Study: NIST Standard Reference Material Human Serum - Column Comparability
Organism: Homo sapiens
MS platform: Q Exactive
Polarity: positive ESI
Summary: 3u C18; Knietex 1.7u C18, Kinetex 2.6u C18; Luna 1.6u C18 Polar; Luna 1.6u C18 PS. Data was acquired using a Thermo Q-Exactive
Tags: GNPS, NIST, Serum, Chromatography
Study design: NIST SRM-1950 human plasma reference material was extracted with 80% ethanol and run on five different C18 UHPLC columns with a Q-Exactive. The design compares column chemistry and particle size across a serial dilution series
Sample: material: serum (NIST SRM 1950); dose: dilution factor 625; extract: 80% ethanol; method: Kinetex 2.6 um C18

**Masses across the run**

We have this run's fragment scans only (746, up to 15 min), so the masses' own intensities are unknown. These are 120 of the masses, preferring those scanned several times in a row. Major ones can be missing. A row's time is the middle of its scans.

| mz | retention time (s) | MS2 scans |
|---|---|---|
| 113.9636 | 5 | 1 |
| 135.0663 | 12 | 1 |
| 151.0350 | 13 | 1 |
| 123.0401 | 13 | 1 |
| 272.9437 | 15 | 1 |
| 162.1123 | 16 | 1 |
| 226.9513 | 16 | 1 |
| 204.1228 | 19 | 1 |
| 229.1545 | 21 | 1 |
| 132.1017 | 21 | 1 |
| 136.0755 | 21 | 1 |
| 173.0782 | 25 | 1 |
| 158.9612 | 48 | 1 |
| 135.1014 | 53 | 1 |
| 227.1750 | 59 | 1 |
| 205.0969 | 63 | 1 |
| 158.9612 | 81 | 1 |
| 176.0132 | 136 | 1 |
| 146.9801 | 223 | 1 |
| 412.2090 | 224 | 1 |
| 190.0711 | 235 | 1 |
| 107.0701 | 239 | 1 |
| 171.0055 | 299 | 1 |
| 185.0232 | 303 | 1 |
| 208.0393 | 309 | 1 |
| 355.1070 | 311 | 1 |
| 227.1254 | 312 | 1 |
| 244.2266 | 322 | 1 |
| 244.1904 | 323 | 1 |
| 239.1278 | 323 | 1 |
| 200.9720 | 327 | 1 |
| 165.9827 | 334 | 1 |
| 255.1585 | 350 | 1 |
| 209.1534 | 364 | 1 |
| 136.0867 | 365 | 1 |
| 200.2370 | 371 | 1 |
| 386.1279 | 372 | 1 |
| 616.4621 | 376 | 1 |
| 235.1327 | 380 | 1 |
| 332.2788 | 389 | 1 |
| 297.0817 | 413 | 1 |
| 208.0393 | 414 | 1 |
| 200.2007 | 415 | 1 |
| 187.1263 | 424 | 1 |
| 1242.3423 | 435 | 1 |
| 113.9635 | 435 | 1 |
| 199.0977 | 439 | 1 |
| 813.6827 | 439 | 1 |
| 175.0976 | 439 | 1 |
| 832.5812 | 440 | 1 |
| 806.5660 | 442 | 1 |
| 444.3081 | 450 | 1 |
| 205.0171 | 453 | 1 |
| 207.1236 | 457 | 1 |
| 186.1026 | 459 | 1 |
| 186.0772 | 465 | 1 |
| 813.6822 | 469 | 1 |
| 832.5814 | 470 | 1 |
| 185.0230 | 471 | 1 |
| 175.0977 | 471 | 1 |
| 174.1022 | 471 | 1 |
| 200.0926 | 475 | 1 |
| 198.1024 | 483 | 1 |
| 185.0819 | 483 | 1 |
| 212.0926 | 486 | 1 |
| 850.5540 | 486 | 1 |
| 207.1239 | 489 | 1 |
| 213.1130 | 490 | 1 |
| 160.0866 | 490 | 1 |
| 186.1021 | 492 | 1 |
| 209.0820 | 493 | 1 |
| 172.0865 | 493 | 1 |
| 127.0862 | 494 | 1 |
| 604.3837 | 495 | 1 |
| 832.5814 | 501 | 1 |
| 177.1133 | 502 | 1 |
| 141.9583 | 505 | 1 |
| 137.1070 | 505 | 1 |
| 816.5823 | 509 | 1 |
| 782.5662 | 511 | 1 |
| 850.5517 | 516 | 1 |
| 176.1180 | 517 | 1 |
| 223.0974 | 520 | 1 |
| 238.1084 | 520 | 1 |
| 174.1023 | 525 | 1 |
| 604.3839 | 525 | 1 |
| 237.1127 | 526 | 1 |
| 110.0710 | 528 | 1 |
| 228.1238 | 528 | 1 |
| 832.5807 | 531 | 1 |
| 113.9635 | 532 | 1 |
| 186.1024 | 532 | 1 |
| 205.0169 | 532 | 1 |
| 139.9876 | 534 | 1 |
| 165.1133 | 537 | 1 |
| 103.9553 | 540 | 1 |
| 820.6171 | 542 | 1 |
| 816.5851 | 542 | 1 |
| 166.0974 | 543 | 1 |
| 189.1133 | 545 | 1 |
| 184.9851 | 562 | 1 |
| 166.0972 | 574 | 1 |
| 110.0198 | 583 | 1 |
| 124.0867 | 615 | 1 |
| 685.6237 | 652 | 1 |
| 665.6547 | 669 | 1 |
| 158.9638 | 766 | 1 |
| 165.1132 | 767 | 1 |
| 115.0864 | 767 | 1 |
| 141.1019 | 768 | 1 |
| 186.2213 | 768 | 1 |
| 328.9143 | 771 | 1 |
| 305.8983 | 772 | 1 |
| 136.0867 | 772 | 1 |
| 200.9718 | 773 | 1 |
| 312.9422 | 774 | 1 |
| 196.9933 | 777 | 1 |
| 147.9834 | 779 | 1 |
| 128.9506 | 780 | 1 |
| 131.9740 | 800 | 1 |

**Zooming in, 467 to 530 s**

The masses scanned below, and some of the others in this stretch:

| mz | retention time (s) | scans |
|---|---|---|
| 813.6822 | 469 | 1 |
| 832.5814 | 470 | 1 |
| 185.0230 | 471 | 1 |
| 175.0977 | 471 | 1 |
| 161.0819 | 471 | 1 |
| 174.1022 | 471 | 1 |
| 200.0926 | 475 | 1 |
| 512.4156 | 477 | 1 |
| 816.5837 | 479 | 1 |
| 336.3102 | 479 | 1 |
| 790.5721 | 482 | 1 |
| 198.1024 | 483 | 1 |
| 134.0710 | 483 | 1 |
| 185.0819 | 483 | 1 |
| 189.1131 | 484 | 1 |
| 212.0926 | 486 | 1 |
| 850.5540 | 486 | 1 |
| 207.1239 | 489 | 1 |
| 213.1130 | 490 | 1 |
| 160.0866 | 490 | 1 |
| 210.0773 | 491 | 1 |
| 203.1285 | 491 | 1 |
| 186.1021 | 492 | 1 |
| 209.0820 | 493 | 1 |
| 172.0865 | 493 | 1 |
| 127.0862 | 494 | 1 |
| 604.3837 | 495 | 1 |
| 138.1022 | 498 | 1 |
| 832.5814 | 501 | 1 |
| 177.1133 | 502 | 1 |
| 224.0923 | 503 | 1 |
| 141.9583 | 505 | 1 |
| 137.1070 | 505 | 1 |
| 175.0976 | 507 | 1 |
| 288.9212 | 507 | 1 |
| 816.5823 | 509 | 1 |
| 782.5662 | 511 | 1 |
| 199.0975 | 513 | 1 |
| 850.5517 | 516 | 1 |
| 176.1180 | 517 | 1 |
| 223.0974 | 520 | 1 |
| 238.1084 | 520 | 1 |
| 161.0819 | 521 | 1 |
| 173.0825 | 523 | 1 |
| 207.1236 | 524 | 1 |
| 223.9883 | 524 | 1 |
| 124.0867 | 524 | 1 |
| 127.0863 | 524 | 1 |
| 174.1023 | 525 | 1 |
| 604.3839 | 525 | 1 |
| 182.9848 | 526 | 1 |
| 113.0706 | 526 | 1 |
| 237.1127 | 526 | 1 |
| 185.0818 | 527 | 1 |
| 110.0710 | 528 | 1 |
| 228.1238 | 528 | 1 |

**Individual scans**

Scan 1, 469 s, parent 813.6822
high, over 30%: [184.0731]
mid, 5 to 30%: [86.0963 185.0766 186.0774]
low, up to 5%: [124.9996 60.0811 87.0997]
Fragments are those of a sphingomyelin. Mass fits SM 42:2;O2, C47H93N2O6P, as [M+H]+.
Annotated peaks:
- 86.0963 C5H12N+
- 124.9996 C2H6O4P+
- 184.0731 C5H15NO4P+

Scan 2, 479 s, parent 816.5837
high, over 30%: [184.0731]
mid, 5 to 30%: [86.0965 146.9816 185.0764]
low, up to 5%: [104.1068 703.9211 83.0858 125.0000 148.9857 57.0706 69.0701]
Tentative composition C46H84NNaO7P+. Confidence 0.57. Class: Glycerophospholipids.
Annotated peaks:
- 86.0965 C5H12N+
- 104.1068 C5H14NO+
- 146.9816 C2H5NaO4P+

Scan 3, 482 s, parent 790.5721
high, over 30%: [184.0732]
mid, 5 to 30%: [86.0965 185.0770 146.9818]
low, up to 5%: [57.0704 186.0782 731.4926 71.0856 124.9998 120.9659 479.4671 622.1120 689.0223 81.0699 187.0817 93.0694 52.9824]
Tentative composition C44H82NNaO7P+. Confidence 0.56. Class: Glycerophospholipids.
Annotated peaks:
- 57.0704 C4H9+
- 86.0965 C5H12N+
- 146.9818 C2H5NaO4P+

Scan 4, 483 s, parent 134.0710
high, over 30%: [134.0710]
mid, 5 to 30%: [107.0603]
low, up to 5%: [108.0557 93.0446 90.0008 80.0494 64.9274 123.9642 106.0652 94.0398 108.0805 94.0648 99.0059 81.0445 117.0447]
Ion formula C7H8N3+; adduct and structure open. Confidence 1.00.
Annotated peaks:
- 80.0494 C5H6N+
- 81.0445 C4H5N2+
- 93.0446 C5H5N2+
- 94.0398 C4H4N3+
- 94.0648 C6H8N+
- 107.0603 C6H7N2+
- 108.0557 C5H6N3+
- 117.0447 C7H5N2+
- 134.0710 C7H8N3+ precursor

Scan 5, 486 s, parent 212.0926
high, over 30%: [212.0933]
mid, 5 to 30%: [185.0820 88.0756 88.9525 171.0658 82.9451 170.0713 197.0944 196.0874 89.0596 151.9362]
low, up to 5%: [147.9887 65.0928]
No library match. No confident formula. Precursor loses HCN to 185.0820.

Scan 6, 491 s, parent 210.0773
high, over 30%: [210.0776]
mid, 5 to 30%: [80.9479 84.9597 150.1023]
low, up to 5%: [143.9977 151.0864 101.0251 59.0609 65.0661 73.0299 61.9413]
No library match. No confident formula.

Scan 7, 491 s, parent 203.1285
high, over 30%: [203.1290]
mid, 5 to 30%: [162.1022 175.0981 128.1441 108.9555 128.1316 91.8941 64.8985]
Tentative composition C11H15N4+. This ion alone may not settle the call.

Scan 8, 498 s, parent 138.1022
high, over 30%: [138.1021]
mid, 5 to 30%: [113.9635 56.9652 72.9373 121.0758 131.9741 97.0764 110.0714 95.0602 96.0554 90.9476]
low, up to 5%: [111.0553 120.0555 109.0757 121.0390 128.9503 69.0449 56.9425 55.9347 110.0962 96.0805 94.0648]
Tentative composition C7H12N3+.

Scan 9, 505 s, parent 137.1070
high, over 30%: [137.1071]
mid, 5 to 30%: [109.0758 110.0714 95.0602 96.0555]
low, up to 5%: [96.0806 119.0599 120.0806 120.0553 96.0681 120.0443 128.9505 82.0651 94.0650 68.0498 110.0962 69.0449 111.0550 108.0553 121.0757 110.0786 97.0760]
Likely formula C8H12N2 ([M+H]+, ion C8H13N2+). Confidence 0.79.
Annotated peaks:
- 68.0498 C4H6N+
- 69.0449 C3H5N2+
- 82.0651 C5H8N+
- 94.0650 C6H8N+
- 95.0602 C5H7N2+
- 96.0806 C6H10N+
- 97.0760 C5H9N2+
- 109.0758 C6H9N2+
- 110.0962 C7H12N+
- 120.0806 C8H10N+
- 121.0757 C7H9N2+
- 137.1071 C8H13N2+ precursor
Chance of each structure for C8H12N2 [M+H]+:
- 2,3,5,6-Tetramethylpyrazine, Cc1nc(C)c(C)nc1C (0.06)
- 3,5-dimethyl-1-prop-2-enylpyrazole, C=CCn1nc(C)cc1C (0.04)
- 2-ethyl-3,5-dimethylpyrazine, CCc1ncc(C)nc1C (0.03)
- other (0.87)

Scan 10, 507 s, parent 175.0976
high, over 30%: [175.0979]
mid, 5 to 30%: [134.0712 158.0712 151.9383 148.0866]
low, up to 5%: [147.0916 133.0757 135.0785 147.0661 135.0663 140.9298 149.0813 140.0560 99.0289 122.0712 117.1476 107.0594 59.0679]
Ion formula C9H11N4+; adduct and structure open. Confidence 0.99.
Annotated peaks:
- 107.0594 C6H7N2+
- 122.0712 C6H8N3+
- 133.0757 C8H9N2+
- 134.0712 C7H8N3+
- 135.0663 C6H7N4+
- 135.0785 C7H9N3+•
- 147.0661 C7H7N4+
- 148.0866 C8H10N3+
- 149.0813 C7H9N4+
- 158.0712 C9H8N3+
- 175.0979 C9H11N4+ precursor

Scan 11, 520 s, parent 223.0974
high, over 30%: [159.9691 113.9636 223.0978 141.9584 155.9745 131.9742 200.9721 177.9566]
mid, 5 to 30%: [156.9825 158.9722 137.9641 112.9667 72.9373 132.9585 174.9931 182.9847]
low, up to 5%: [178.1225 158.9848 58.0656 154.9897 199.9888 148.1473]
Likely formula C12H14O4 ([M+H]+, ion C12H15O4+). Much of the strong signal is not assigned to this ion.

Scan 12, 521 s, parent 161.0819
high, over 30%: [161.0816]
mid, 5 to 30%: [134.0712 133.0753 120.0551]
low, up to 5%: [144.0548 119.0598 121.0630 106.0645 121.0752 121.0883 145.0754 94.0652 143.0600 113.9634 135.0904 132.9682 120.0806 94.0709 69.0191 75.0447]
Ion formula C8H9N4+; adduct and structure open. Confidence 1.00.
Annotated peaks:
- 94.0652 C6H8N+
- 106.0645 C7H8N+
- 119.0598 C7H7N2+
- 120.0551 C6H6N3+
- 121.0630 C6H7N3+•
- 121.0752 C7H9N2+
- 134.0712 C7H8N3+
- 144.0548 C8H6N3+
- 161.0816 C8H9N4+ precursor

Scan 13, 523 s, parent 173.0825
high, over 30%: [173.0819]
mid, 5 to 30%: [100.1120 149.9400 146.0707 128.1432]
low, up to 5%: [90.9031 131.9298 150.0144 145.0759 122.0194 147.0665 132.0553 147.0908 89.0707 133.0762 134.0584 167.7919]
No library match. No confident formula. Precursor loses HCN to 146.0707.

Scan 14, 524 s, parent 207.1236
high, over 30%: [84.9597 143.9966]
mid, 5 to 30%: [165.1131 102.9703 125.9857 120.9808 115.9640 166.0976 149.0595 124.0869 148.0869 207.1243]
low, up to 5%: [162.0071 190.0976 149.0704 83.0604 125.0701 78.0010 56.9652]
Tentative composition C10H15N4O+. This ion alone may not settle the call. Much of the strong signal is not assigned to this ion.

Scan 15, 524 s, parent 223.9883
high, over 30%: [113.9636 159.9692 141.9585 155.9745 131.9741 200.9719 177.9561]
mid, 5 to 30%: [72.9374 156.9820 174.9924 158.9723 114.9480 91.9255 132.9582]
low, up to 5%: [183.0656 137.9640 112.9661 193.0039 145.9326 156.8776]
Reads as inorganic or metal-containing ion. Confidence 0.80.

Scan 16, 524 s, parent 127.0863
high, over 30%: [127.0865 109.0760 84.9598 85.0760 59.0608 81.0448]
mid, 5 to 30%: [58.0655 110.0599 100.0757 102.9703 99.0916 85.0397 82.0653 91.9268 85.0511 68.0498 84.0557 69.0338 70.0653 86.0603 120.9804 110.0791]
Likely formula C6H10N2O ([M+H]+, ion C6H11N2O+). Confidence 0.84.
Annotated peaks:
- 58.0655 C3H8N+
- 59.0608 C2H7N2+
- 68.0498 C4H6N+
- 69.0338 C4H5O+
- 70.0653 C4H8N+
- 81.0448 C4H5N2+
- 82.0653 C5H8N+
- 85.0397 C3H5N2O+
- 85.0760 C4H9N2+
- 86.0603 C4H8NO+
- 99.0916 C5H11N2+
- 100.0757 C5H10NO+
- 109.0760 C6H9N2+
- 110.0599 C6H8NO+
- 127.0865 C6H11N2O+ precursor
Chance of each structure for C6H10N2O [M+H]+:
- 2,4-dimethyl-4,5-dihydro-1H-pyrimidin-6-one, CC1=NC(C)CC(=O)N1 (0.28)
- CC=CC(=O)NC(C)=N (in silico) (0.03)
- other (0.69)

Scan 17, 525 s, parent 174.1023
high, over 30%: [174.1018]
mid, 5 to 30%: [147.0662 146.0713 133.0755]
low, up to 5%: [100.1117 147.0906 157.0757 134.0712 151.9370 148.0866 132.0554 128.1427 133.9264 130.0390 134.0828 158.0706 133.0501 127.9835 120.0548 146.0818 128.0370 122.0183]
Tentative composition C10H12N3+. This ion alone may not settle the call. Confidence 0.76.
Annotated peaks:
- 120.0548 C6H6N3+
- 130.0390 C7H4N3+
- 132.0554 C7H6N3+
- 133.0755 C8H9N2+
- 134.0712 C7H8N3+
- 134.0828 C8H10N2+•
- 146.0713 C8H8N3+
- 147.0906 C9H11N2+
- 148.0866 C8H10N3+
- 157.0757 C10H9N2+
- 158.0706 C9H8N3+
- 174.1018 C10H12N3+ precursor

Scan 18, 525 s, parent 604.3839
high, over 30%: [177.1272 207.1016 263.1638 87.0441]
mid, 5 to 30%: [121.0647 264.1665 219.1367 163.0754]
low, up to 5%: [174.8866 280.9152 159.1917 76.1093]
[M+NH4]+ of C34H50O8, probably Cc1cc(CCC(=O)OCCOCCOCCOC(=O)CCc2cc(C)c(O)c(C(C)(C)C)c2)cc(C(C)(C)C)c1O. Confidence 0.85.
Annotated peaks:
- 87.0441 C4H7O2+
- 121.0647 C8H9O+
- 163.0754 C10H11O2+
- 177.1272 C12H17O+ (piece *Cc1cc(C)c(O)c(C(C)(C)C)c1)
- 207.1016 C12H15O3+
- 263.1638 C16H23O3+ (piece *CCOC(=O)CCc1cc(C)c(O)c(C(C)(C)C)c1)
Chance of each structure for C34H50O8 [M+NH4]+:
- Cc1cc(CCC(=O)OCCOCCOCCOC(=O)CCc2cc(C)c(O)c(C(C)(C)C)c2)cc(C(C)(C)C)c1O (0.85)
- other (0.15)

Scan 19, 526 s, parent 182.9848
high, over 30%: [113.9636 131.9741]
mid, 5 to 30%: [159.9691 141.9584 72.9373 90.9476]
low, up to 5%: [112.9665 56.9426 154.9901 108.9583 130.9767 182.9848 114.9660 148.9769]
Reads as inorganic or metal-containing ion. Confidence 0.80.

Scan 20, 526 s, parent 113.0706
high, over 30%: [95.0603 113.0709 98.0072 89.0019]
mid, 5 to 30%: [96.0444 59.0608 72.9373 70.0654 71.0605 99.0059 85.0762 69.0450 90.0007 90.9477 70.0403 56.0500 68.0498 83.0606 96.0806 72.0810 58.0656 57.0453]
Likely formula C5H8N2O ([M+H]+, ion C5H9N2O+). Confidence 0.82.
Annotated peaks:
- 56.0500 C3H6N+
- 57.0453 C2H5N2+
- 58.0656 C3H8N+
- 59.0608 C2H7N2+
- 68.0498 C4H6N+
- 69.0450 C3H5N2+
- 70.0654 C4H8N+
- 71.0605 C3H7N2+
- 83.0606 C4H7N2+
- 85.0762 C4H9N2+
- 95.0603 C5H7N2+
- 96.0444 C5H6NO+
- 113.0709 C5H9N2O+ precursor

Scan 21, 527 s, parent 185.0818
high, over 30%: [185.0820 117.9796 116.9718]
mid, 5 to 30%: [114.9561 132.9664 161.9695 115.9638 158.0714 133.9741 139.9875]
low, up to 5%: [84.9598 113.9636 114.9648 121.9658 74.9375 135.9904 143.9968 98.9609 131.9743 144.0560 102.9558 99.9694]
Reads as inorganic or metal-containing ion. Confidence 0.80.

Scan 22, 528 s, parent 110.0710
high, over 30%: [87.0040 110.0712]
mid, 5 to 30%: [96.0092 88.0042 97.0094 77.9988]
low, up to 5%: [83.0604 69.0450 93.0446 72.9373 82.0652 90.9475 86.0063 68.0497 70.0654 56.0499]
Likely formula C5H7N3 ([M+H]+, ion C5H8N3+).

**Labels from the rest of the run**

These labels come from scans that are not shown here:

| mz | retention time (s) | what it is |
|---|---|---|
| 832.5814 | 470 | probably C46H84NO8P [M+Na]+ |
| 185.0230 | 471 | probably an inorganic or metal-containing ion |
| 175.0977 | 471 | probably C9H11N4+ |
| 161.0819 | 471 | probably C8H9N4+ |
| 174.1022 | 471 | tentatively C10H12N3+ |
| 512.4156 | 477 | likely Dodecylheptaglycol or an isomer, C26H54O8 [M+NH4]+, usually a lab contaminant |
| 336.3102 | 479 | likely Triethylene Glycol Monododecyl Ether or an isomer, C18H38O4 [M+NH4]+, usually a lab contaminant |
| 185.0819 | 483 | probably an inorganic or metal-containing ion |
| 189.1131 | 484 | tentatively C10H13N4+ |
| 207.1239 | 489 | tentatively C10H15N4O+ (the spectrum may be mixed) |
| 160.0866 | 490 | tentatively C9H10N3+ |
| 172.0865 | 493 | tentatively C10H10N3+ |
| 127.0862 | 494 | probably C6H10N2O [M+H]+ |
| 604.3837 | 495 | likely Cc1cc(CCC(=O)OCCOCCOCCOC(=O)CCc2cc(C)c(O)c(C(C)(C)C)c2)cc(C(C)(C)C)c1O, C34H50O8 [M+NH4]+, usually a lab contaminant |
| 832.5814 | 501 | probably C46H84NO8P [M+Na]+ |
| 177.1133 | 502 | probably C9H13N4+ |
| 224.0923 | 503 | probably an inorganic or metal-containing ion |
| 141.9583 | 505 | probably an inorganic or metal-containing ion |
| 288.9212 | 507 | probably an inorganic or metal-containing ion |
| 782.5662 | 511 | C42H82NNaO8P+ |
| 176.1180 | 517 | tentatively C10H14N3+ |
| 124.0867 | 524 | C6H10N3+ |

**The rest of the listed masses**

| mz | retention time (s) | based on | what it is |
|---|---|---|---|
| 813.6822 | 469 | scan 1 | SM 42:2;O2, C47H93N2O6P [M+H]+ |
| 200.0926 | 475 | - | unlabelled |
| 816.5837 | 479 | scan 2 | tentatively C46H84NNaO7P+ |
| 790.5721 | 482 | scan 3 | tentatively C44H82NNaO7P+ |
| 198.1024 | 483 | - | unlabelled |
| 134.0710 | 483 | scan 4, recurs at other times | C7H8N3+ (perhaps background, or a peak's tail) |
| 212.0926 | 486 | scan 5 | unlabelled |
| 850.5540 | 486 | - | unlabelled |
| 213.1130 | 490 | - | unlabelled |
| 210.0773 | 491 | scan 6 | unlabelled |
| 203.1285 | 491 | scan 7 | tentatively C11H15N4+ |
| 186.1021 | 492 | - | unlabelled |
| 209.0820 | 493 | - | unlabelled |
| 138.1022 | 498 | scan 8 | tentatively C7H12N3+ |
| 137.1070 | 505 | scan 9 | probably C8H12N2 [M+H]+ |
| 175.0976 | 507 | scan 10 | C9H11N4+ |
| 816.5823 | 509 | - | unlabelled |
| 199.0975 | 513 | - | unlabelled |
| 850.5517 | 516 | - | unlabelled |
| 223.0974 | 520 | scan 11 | probably C12H14O4 [M+H]+ (the spectrum may be mixed) |
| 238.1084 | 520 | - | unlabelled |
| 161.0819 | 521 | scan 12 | C8H9N4+ |
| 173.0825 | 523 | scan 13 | unlabelled |
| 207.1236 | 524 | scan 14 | tentatively C10H15N4O+ (the spectrum may be mixed) |
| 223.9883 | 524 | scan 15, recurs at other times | probably an inorganic or metal-containing ion (perhaps background, or a peak's tail) |
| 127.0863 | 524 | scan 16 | probably C6H10N2O [M+H]+ |
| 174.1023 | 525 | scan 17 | tentatively C10H12N3+ |
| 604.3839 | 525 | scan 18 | likely Cc1cc(CCC(=O)OCCOCCOCCOC(=O)CCc2cc(C)c(O)c(C(C)(C)C)c2)cc(C(C)(C)C)c1O, C34H50O8 [M+NH4]+, usually a lab contaminant |
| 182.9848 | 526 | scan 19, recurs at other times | probably an inorganic or metal-containing ion (perhaps background, or a peak's tail) |
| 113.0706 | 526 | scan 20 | probably C5H8N2O [M+H]+ |
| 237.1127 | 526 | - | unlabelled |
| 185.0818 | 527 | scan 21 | probably an inorganic or metal-containing ion |
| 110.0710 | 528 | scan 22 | probably C5H7N3 [M+H]+ |
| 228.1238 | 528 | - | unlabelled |